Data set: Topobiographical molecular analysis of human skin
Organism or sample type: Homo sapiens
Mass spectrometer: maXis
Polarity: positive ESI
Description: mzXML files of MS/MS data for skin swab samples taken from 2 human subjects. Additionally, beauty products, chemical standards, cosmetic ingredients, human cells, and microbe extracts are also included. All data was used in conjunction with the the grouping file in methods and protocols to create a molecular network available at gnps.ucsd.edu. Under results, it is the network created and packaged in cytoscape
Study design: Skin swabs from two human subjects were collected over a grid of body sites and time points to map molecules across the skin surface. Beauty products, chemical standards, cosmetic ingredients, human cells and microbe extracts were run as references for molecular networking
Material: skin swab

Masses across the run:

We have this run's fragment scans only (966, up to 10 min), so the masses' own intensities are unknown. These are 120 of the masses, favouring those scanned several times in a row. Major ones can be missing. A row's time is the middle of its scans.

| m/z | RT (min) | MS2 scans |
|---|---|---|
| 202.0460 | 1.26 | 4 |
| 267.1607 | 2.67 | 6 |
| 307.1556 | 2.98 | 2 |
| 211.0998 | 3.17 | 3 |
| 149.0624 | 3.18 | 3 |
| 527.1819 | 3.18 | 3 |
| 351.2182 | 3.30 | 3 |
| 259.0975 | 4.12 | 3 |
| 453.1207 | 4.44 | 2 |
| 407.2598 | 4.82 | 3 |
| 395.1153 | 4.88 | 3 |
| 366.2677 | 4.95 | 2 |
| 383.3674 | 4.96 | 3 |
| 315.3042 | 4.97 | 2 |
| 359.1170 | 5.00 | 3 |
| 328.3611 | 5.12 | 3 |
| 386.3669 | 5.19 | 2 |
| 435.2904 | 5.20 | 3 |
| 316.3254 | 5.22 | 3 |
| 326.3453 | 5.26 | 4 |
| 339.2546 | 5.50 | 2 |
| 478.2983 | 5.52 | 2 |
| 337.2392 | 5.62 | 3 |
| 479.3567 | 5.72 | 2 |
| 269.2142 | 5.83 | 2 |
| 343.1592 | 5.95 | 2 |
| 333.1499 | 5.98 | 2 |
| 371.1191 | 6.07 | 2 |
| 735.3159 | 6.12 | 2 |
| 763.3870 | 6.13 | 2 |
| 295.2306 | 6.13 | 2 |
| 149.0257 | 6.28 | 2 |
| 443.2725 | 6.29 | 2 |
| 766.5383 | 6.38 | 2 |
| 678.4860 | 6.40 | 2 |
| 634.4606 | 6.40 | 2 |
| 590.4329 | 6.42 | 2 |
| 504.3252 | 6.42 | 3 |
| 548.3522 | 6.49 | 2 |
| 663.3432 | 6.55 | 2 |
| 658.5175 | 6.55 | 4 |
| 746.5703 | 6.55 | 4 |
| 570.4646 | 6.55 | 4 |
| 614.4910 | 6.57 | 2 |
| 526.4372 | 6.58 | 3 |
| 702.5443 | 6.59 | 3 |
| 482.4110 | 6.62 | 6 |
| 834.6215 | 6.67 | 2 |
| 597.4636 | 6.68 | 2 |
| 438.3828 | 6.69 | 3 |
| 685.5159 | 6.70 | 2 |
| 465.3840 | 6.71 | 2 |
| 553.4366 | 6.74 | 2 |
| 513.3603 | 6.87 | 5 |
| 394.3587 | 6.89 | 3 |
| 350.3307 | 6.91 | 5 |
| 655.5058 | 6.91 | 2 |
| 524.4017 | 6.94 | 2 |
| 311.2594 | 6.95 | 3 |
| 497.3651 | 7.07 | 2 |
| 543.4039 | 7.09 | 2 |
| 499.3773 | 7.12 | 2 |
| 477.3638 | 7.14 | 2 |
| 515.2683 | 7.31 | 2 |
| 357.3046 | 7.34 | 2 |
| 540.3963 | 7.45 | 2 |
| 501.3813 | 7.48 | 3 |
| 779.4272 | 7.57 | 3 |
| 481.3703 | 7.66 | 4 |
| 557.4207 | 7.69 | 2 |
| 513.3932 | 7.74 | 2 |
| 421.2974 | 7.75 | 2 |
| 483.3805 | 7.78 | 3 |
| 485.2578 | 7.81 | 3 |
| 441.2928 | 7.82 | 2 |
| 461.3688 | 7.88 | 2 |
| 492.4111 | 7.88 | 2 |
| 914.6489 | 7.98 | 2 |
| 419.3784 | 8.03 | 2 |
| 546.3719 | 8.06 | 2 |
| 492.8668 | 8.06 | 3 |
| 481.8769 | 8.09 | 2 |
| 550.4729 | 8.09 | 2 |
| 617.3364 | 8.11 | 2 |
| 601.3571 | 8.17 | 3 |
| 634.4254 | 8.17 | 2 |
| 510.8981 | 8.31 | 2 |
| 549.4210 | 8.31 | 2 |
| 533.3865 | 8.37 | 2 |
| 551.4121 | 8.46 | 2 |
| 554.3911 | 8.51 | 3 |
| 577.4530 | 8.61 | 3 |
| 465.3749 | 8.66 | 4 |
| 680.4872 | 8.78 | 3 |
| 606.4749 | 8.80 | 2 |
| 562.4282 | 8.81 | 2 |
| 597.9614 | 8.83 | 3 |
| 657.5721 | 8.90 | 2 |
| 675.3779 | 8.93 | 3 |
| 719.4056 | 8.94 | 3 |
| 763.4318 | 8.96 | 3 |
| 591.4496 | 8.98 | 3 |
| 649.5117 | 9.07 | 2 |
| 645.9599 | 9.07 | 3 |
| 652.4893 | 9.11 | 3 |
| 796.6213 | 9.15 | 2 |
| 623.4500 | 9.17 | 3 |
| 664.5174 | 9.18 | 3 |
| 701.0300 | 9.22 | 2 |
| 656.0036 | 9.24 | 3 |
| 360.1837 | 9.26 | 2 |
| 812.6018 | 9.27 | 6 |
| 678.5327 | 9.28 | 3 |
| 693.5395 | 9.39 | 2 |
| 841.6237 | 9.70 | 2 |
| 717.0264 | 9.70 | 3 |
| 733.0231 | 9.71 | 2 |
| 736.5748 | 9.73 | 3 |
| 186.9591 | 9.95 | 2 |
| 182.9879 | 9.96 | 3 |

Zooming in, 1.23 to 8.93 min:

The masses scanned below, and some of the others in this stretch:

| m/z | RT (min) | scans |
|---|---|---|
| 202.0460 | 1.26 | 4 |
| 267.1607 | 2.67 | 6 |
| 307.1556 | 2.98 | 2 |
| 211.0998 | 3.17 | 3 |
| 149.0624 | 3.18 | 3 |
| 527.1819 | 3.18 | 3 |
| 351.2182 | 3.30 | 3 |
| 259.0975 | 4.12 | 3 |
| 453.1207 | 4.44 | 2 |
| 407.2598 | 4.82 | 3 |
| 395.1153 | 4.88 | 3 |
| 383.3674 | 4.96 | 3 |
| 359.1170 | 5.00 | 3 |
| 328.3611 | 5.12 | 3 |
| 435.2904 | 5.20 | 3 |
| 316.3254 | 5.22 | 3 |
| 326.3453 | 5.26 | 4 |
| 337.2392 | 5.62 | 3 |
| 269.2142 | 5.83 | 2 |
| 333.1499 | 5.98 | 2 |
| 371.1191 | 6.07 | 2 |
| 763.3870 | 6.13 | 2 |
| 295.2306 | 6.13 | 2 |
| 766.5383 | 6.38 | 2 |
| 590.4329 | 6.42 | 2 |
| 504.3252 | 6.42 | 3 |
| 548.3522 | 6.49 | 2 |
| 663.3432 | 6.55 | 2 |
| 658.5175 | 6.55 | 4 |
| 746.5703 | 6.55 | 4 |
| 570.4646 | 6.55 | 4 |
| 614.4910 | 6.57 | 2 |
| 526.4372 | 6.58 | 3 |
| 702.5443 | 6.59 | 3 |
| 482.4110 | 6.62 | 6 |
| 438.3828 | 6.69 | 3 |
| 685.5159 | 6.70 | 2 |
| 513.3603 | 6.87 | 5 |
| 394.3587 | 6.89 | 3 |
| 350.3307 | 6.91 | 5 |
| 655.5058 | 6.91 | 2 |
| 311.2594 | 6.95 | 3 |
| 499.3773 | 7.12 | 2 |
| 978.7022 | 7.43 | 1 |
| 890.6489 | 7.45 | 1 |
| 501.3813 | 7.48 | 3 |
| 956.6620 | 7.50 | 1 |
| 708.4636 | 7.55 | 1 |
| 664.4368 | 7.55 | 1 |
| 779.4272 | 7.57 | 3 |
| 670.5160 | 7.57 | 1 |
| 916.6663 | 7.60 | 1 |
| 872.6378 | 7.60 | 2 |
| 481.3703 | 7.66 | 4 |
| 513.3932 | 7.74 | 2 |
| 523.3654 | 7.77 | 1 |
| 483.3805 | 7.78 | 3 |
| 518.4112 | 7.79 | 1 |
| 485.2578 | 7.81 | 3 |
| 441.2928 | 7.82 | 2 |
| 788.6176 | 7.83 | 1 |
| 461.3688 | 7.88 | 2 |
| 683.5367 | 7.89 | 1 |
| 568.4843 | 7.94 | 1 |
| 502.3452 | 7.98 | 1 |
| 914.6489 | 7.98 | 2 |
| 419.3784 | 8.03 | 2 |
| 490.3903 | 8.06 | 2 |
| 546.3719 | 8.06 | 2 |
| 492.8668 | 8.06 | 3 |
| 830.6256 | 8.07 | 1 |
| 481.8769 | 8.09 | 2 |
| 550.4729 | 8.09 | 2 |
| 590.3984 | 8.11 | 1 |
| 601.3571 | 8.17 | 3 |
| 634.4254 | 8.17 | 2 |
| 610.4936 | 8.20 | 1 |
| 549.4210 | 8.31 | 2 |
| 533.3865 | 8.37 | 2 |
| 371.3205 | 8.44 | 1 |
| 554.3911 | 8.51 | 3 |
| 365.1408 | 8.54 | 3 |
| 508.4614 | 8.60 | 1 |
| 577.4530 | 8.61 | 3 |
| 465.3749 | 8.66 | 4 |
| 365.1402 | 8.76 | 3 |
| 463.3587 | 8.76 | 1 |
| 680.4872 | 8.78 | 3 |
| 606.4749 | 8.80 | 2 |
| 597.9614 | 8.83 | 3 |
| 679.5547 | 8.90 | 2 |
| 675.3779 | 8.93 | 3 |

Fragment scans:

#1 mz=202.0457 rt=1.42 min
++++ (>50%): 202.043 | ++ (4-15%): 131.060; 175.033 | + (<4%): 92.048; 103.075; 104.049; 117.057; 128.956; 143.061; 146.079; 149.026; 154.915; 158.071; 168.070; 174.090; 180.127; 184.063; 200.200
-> Likely Thiabendazole, c1ccc2[nH]c(-c3cscn3)nc2c1 (C10H7N3S, [M+H]+). Confidence 0.84.
Chance of each structure for C10H7N3S [M+H]+:
- Thiabendazole, c1ccc2[nH]c(-c3cscn3)nc2c1 0.84
- not listed 0.16
Peaks:
- 92.048 C6H6N+
- 104.049 C7H6N+
- 131.060 C8H7N2+
- 143.061 C9H7N2+
- 158.071 C9H8N3+
- 175.033 C9H7N2S+
- 202.043 C10H8N3S+ (precursor)

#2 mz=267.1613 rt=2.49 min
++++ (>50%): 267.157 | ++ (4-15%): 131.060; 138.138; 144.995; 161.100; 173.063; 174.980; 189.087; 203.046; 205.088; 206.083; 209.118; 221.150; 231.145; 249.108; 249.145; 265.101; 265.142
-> Tentative composition C15H23O4+. This scan alone may not settle the call.

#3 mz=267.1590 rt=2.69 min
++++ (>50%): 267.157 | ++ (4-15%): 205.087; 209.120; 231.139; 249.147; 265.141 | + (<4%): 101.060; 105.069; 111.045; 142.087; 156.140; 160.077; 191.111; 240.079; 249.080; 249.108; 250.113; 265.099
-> Tentative composition C15H23O4+.

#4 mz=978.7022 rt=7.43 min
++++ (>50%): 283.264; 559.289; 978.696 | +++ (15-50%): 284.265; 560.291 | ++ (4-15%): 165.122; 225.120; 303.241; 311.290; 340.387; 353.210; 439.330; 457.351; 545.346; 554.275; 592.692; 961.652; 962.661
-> Tentatively the lipid PI 43:2 (C52H97O13P, [M+NH4]+). Confidence 0.58.
Peaks:
- 283.264 C18H35O2+
- 311.290 C20H39O2+
- 559.289 C24H48O12P+
- 962.661 C51H97NO13P+
- 978.696 C52H101NO13P+ (precursor)

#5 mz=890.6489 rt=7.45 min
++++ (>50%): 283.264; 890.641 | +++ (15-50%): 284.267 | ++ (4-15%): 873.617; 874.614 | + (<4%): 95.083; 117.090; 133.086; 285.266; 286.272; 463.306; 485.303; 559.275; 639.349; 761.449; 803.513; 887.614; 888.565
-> Tentative composition C48H93NO11P+. Confidence 0.53.
Peaks:
- 283.264 C18H35O2+
- 873.617 C48H90O11P+
- 874.614 C47H89NO11P+
- 890.641 C48H93NO11P+ (precursor)

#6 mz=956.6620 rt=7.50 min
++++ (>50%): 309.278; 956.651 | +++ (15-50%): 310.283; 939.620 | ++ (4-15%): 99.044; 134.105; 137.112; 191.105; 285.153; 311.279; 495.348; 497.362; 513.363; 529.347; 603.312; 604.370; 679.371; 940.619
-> Tentative composition C50H96NNaO12P+. Another ion of the same compound would help confirm this. Confidence 0.54.
Peaks:
- 99.044 C5H7O2+
- 285.153 C11H25O8+
- 939.620 C50H93NaO12P+
- 940.619 C49H92NNaO12P+
- 956.651 C50H96NNaO12P+ (precursor)

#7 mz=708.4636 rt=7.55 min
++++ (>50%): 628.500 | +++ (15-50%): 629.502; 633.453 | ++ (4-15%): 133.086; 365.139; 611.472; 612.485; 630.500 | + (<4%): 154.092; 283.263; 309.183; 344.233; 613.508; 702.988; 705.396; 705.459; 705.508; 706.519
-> Tentative composition C34H71KNO11+. Another ion of the same compound would help confirm this.

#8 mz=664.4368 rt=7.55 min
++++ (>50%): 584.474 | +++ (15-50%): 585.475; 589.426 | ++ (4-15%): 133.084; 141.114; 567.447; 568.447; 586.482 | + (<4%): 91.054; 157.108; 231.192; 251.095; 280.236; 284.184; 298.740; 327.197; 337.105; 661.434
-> Tentative composition C30H66NO12S+.

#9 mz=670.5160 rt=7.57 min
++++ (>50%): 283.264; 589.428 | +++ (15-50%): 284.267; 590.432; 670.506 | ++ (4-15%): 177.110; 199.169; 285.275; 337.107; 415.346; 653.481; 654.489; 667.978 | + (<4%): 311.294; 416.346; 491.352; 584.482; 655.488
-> Ion C34H72NO11+, likely [M+NH4]+ of C34H68O11; structure open. This scan alone may not settle the call. Confidence 0.72.
Chance of each structure for C34H68O11 [M+NH4]+:
- CCCCCCCCCCCCCCCC(=O)OCCOCCOCCOCCOCCOCCOCCOCCOCCO 0.49
- not listed 0.51
Peaks:
- 177.110 C8H17O4+
- 199.169 C12H23O2+
- 283.264 C18H35O2+
- 285.275 C18H37O2+
- 589.428 C32H61O9+
- 653.481 C34H69O11+
- 670.506 C34H72NO11+ (precursor)

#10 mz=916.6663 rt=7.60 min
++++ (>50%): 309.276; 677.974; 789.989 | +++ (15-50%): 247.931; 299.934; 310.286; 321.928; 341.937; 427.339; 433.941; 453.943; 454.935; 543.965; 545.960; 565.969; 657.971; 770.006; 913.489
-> Tentative composition C50H95NO11P+. Another ion of the same compound would help confirm this. Some main peaks are unassigned, so the spectrum may be mixed.

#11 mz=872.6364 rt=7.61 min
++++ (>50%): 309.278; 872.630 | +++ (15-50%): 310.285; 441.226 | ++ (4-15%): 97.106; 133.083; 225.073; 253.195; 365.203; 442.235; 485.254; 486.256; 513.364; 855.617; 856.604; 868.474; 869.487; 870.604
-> Ion C44H90NO15+, likely [M+NH4]+ of C44H86O15; structure open. This scan alone may not settle the call. Confidence 0.73.
Chance of each structure for C44H86O15 [M+NH4]+:
- CCCCCCCCC=CCCCCCCCC(=O)OCCOCCOCCOCCOCCOCCOCCOCCOCCOCCOCCOCCOCCO (in silico) 0.14
- not listed 0.86
Peaks:
- 225.073 C11H13O5+
- 253.195 C19H25+
- 309.278 C20H37O2+
- 485.254 C21H41O12+
- 486.256 C20H40NO12+
- 513.364 C25H53O10+
- 872.630 C44H90NO15+ (precursor)

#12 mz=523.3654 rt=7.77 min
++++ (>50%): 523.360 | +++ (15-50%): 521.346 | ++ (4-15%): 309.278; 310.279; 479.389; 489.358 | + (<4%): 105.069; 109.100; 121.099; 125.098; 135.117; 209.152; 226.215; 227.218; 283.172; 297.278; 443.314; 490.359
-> Ion formula C28H52NaO7+; adduct and structure open. Another ion of the same compound would help confirm this.

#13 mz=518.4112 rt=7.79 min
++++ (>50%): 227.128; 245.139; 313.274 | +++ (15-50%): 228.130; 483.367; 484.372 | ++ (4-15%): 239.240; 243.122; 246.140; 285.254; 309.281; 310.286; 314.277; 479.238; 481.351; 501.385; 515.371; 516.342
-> Tentative composition C28H56NO7+.
Peaks:
- 227.128 C12H19O4+
- 243.122 C12H19O5+
- 245.139 C12H21O5+
- 313.274 C19H37O3+
- 483.367 C28H51O6+

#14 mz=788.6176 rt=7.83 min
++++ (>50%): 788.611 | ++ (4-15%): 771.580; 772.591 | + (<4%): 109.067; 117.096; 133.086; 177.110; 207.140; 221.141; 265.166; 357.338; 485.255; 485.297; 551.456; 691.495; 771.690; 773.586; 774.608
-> Tentatively the lipid PC 36:1 (C44H86NO8P, [M+H]+). This scan alone may not settle the call. Confidence 0.69.
Peaks:
- 551.456 C34H64O3P+
- 771.580 C44H84O8P+
- 788.611 C44H87NO8P+ (precursor)

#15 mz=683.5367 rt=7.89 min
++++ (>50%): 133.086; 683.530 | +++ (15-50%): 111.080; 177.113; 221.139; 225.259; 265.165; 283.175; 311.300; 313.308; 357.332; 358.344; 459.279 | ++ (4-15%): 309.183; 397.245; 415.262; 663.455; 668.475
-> Tentative composition C36H75O11+. Confidence 0.58.
Chance of each structure for C36H74O11 [M+H]+:
- CCCCCCCCCCCCCCCCOCCOCCOCCOCCOCCOCCOCCOCCOCCOCCO 0.43
- not listed 0.57
Peaks:
- 111.080 C7H11O+
- 133.086 C6H13O3+
- 177.113 C8H17O4+
- 221.139 C10H21O5+
- 265.165 C12H25O6+
- 283.175 C12H27O7+
- 309.183 C21H25O2+
- 313.308 C20H41O2+
- 357.332 C22H45O3+
- 397.245 C18H37O9+
- 459.279 C20H43O11+
- 683.530 C36H75O11+ (precursor)

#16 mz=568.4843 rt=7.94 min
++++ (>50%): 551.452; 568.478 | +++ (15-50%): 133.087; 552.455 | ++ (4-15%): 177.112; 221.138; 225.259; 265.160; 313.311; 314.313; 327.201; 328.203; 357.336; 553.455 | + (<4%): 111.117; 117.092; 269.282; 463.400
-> [M+NH4]+ of C30H62O8; a weak lead is CCCCCCCCCCCCCCCCOCCOCCOCCOCCOCCOCCOCCO or something close to it. Confidence 0.50.
Peaks:
- 225.259 C16H33+
- 327.201 C14H31O8+
- 551.452 C30H63O8+
- 568.478 C30H66NO8+ (precursor)

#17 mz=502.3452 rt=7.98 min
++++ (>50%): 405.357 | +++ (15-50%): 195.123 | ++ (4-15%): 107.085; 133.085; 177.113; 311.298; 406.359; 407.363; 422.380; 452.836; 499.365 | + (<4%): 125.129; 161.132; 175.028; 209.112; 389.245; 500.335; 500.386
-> [M+NH4]+ of C23H48O8S; a weak lead is CCCCCCCCCCCCCCCOCCOCCOCCOCCOS(=O)(=O)O or something close to it. Confidence 0.50.
Peaks:
- 107.085 C8H11+
- 133.085 C6H13O3+
- 195.123 C8H19O5+
- 405.357 C23H49O5+

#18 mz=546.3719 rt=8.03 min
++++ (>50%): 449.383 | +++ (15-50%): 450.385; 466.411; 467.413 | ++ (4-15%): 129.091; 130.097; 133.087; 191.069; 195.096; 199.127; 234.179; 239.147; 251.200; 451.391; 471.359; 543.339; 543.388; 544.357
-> [M+NH4]+ of C25H52O9S; a weak lead is CCCCCCCCCCCCCCCOCCOCCOCCOCCOCCOS(=O)(=O)O or something close to it.

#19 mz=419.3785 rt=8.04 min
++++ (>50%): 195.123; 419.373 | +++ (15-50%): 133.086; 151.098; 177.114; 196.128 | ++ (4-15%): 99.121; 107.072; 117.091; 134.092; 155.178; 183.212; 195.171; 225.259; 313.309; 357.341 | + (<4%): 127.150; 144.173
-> [M+H]+ of C24H50O5; a weak lead is 2-[2-[2-(2-hexadecoxyethoxy)ethoxy]ethoxy]ethanol, CCCCCCCCCCCCCCCCOCCOCCOCCOCCO or something close to it. Confidence 0.55. Class: Organooxygen compounds.
Peaks:
- 117.091 C6H13O2+
- 155.178 C11H23+
- 183.212 C13H27+
- 195.123 C8H19O5+
- 195.171 C13H23O+
- 313.309 C20H41O2+
- 419.373 C24H51O5+ (precursor)

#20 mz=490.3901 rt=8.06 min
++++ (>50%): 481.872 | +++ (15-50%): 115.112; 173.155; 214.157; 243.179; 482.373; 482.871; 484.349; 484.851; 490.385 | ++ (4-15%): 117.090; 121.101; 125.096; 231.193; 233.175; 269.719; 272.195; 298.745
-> Tentative composition C30H52NO4+. This scan alone may not settle the call. Some main peaks are unassigned, so the spectrum may be mixed.

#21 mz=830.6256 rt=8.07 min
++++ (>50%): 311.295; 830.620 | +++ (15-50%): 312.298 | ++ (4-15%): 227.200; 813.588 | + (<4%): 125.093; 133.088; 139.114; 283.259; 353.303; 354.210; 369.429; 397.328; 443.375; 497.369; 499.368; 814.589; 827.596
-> [M+NH4]+ of C42H84O14; a weak lead is CCCCCCCCCCCCCCCCCC(=O)OCCOCCOCCOCCOCCOCCOCCOCCOCCOCCOCCOCCO or something close to it. This scan alone may not settle the call. Confidence 0.57.
Peaks:
- 227.200 C14H27O2+
- 311.295 C20H39O2+
- 813.588 C42H85O14+
- 830.620 C42H88NO14+ (precursor)

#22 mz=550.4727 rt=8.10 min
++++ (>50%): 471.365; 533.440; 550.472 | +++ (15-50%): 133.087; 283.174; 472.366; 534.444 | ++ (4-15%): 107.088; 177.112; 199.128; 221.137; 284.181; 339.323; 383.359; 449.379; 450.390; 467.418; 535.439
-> Tentative composition C30H64NO7+. This scan alone may not settle the call. Confidence 0.69.
Chance of each structure for C30H60O7 [M+NH4]+:
- CCCCCCCCC=CCCCCCCCCOCCOCCOCCOCCOCCOCCO 0.34
- not listed 0.66
Peaks:
- 283.174 C12H27O7+
- 449.379 C25H53O6+
- 450.390 C28H52NO3+
- 533.440 C30H61O7+

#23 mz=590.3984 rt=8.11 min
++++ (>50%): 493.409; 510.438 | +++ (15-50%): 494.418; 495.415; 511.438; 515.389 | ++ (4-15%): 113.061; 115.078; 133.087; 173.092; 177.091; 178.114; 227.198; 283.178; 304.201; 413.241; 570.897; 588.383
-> Tentative composition C27H60NO10S+. This scan alone may not settle the call.

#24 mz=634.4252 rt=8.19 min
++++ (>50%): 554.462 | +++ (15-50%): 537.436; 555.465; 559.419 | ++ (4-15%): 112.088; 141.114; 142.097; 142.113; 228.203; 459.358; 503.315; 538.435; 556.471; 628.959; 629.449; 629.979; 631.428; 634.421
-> Tentative composition C29H64NO11S+. This scan alone may not settle the call.

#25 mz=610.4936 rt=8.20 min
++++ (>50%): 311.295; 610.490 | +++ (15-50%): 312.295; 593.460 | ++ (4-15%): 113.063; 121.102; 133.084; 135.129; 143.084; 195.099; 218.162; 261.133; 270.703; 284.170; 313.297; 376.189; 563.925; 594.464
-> Ion C32H68NO9+, likely [M+NH4]+ of C32H64O9; structure open. This scan alone may not settle the call. Confidence 0.77.
Chance of each structure for C32H64O9 [M+NH4]+:
- CCCCCCCCCCCCCCCCCC(=O)OCCOCCOCCOCCOCCOCCOCCO 0.41
- not listed 0.59
Peaks:
- 121.102 C9H13+
- 143.084 C11H11+
- 195.099 C11H15O3+
- 261.133 C12H21O6+
- 284.170 C11H26NO7+
- 311.295 C20H39O2+
- 593.460 C32H65O9+
- 610.490 C32H68NO9+ (precursor)

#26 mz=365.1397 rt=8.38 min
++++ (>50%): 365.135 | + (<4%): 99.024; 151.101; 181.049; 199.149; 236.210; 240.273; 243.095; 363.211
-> Tentative composition C22H21O5+. Possibly formed in the source.

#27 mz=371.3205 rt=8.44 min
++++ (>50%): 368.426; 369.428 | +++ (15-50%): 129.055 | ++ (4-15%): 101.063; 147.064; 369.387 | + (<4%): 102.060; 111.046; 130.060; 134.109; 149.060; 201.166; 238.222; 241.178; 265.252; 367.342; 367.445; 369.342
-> Ion formula C22H43O4+; adduct and structure open. Some main peaks are unassigned, so the spectrum may be mixed.

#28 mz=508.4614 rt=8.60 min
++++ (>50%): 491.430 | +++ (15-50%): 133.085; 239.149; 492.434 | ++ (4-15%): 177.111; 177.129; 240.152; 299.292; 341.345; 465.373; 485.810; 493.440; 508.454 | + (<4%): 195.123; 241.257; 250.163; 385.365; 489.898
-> Ion C28H62NO6+, likely [M+NH4]+ of C28H58O6; structure open. This scan alone may not settle the call. Confidence 0.75.
Chance of each structure for C28H58O6 [M+NH4]+:
- 2-[2-[2-[2-(2-octadecoxyethoxy)ethoxy]ethoxy]ethoxy]ethanol, CCCCCCCCCCCCCCCCCCOCCOCCOCCOCCOCCO 0.32
- not listed 0.68
Peaks:
- 239.149 C10H23O6+
- 491.430 C28H59O6+
- 508.454 C28H62NO6+ (precursor)

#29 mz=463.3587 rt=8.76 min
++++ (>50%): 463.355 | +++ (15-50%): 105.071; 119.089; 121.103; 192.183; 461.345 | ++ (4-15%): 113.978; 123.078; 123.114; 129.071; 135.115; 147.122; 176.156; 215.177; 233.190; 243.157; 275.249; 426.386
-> Tentative composition C32H47O2+.

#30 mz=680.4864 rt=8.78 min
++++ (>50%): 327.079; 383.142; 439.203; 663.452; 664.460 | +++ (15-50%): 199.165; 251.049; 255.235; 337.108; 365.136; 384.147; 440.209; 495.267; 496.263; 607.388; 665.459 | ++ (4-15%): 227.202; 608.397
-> Likely Tris(2,4-di-tert-butylphenyl)phosphate, CC(C)(C)c1ccc(OP(=O)(Oc2ccc(C(C)(C)C)cc2C(C)(C)C)Oc2ccc(C(C)(C)C)cc2C(C)(C)C)c(C(C)(C)C)c1 (C42H63O4P, [M+NH4]+). Confidence 0.80.
Chance of each structure for C42H63O4P [M+NH4]+:
- Tris(2,4-di-tert-butylphenyl)phosphate, CC(C)(C)c1ccc(OP(=O)(Oc2ccc(C(C)(C)C)cc2C(C)(C)C)Oc2ccc(C(C)(C)C)cc2C(C)(C)C)c(C(C)(C)C)c1 0.80
- not listed 0.20
Peaks:
- 383.142 C22H24O4P+
- 439.203 C26H32O4P+
- 495.267 C30H40O4P+
- 496.263 C29H39NO4P+
- 607.388 C38H56O4P+
- 663.452 C42H64O4P+

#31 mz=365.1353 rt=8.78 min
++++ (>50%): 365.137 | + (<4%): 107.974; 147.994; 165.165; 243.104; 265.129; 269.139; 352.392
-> Tentative composition C20H22NaO5+. This scan alone may not settle the call.

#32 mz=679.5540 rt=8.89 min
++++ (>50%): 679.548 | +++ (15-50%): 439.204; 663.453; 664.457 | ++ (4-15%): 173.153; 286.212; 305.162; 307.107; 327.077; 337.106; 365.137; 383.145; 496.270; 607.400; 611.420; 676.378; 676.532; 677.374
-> Tentative composition C39H76NaO7+. Another ion of the same compound would help confirm this.

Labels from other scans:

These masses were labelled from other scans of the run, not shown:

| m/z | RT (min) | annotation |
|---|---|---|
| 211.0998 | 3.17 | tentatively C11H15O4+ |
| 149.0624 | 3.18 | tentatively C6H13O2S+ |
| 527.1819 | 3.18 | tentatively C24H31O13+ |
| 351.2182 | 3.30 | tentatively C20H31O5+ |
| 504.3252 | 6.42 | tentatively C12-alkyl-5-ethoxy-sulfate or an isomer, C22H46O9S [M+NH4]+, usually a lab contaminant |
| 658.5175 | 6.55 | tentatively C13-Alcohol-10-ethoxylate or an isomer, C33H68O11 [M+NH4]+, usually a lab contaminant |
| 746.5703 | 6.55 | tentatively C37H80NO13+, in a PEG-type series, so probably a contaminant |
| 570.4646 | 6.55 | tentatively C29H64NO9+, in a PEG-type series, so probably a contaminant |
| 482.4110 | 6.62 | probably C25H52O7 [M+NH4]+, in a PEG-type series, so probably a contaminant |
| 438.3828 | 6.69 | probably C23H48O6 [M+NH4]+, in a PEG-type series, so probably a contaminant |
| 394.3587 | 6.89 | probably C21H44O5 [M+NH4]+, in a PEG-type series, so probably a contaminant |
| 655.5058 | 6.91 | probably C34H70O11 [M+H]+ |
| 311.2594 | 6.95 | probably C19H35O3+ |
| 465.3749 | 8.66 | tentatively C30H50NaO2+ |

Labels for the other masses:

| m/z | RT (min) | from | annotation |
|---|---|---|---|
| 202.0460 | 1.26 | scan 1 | likely Thiabendazole, C10H7N3S [M+H]+ |
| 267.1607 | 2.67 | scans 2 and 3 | tentatively C15H23O4+ |
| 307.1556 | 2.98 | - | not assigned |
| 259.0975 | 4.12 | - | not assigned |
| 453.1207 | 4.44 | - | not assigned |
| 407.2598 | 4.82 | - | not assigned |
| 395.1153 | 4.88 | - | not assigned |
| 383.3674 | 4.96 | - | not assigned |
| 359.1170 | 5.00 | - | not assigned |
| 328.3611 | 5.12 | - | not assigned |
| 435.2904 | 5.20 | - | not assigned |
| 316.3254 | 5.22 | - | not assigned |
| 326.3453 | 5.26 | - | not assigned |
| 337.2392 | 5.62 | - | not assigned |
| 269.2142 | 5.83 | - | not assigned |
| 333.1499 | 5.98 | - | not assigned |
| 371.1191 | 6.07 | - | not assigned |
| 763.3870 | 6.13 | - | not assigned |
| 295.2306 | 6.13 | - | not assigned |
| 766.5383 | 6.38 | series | probably an ethoxylated polymer, one of a series 44.026 Da apart in neutral mass |
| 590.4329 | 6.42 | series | probably an ethoxylated polymer, one of a series 44.026 Da apart in neutral mass |
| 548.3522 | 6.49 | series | probably an ethoxylated polymer, one of a series 44.026 Da apart in neutral mass |
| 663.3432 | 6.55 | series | probably an ethoxylated polymer, one of a series 44.026 Da apart in neutral mass |
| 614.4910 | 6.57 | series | probably an ethoxylated polymer, one of a series 44.026 Da apart in neutral mass |
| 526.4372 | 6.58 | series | probably an ethoxylated polymer, one of a series 44.026 Da apart in neutral mass |
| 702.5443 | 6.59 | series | probably an ethoxylated polymer, one of a series 44.026 Da apart in neutral mass |
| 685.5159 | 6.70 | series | probably an ethoxylated polymer, one of a series 44.026 Da apart in neutral mass |
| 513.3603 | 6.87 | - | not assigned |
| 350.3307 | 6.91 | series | probably an ethoxylated polymer, one of a series 44.026 Da apart in neutral mass |
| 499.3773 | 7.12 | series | probably an ethoxylated polymer, one of a series 44.026 Da apart in neutral mass |
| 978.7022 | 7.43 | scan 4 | tentatively PI 43:2, C52H97O13P [M+NH4]+ |
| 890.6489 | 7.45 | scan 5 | tentatively C48H93NO11P+ |
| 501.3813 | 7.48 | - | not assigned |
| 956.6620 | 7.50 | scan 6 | tentatively C50H96NNaO12P+ |
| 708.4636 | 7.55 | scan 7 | tentatively C34H71KNO11+ |
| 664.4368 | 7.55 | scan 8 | tentatively C30H66NO12S+ |
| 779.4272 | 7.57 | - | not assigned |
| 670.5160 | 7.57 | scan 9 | probably C34H68O11 [M+NH4]+ |
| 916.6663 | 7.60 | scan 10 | tentatively C50H95NO11P+ (the spectrum may be mixed) |
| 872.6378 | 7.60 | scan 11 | probably C44H86O15 [M+NH4]+ |
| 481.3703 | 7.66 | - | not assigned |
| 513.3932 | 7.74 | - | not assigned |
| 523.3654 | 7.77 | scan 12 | probably C28H52NaO7+ |
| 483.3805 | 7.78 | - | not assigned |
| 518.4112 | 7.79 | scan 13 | tentatively C28H56NO7+ |
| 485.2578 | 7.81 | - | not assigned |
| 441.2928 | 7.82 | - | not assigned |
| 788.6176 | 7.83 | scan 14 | tentatively PC 36:1, C44H86NO8P [M+H]+ |
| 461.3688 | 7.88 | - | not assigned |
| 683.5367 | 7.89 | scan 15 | tentatively C36H75O11+ |
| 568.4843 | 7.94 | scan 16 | tentatively CCCCCCCCCCCCCCCCOCCOCCOCCOCCOCCOCCOCCO or an isomer, C30H62O8 [M+NH4]+, usually a lab contaminant |
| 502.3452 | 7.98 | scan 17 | tentatively CCCCCCCCCCCCCCCOCCOCCOCCOCCOS(=O)(=O)O or an isomer, C23H48O8S [M+NH4]+, usually a lab contaminant |
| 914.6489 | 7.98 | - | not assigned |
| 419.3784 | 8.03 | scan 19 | tentatively 2-[2-[2-(2-hexadecoxyethoxy)ethoxy]ethoxy]ethanol or an isomer, C24H50O5 [M+H]+, usually a lab contaminant |
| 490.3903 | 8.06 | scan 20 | tentatively C30H52NO4+ (the spectrum may be mixed) |
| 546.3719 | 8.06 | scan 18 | tentatively CCCCCCCCCCCCCCCOCCOCCOCCOCCOCCOS(=O)(=O)O or an isomer, C25H52O9S [M+NH4]+, usually a lab contaminant |
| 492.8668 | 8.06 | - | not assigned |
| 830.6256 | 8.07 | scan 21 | tentatively CCCCCCCCCCCCCCCCCC(=O)OCCOCCOCCOCCOCCOCCOCCOCCOCCOCCOCCOCCO or an isomer, C42H84O14 [M+NH4]+, usually a lab contaminant |
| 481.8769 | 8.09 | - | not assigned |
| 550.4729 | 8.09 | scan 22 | tentatively C30H64NO7+ |
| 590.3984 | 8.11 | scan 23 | tentatively C27H60NO10S+, in a PEG-type series, so probably a contaminant |
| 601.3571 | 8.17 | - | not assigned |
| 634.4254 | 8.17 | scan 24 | tentatively C29H64NO11S+, in a PEG-type series, so probably a contaminant |
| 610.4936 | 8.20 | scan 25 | probably C32H64O9 [M+NH4]+ |
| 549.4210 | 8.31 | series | probably an ethoxylated polymer, one of a series 44.026 Da apart in neutral mass |
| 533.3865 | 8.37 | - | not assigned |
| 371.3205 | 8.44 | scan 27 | probably C22H43O4+ (the spectrum may be mixed) |
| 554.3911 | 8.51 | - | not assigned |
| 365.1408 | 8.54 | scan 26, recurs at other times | tentatively C22H21O5+ (perhaps background, or a peak's tail) |
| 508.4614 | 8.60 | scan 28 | probably C28H58O6 [M+NH4]+ |
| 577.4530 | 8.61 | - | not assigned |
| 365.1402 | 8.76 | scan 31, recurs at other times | tentatively C20H22NaO5+ (perhaps background, or a peak's tail) |
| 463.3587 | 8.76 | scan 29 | tentatively C32H47O2+ |
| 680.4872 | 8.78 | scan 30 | likely Tris(2,4-di-tert-butylphenyl)phosphate, C42H63O4P [M+NH4]+, usually a lab contaminant |
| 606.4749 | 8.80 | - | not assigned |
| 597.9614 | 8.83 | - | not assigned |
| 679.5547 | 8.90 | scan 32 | tentatively C39H76NaO7+ |
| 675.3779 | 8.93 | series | probably an ethoxylated polymer, one of a series 44.026 Da apart in neutral mass |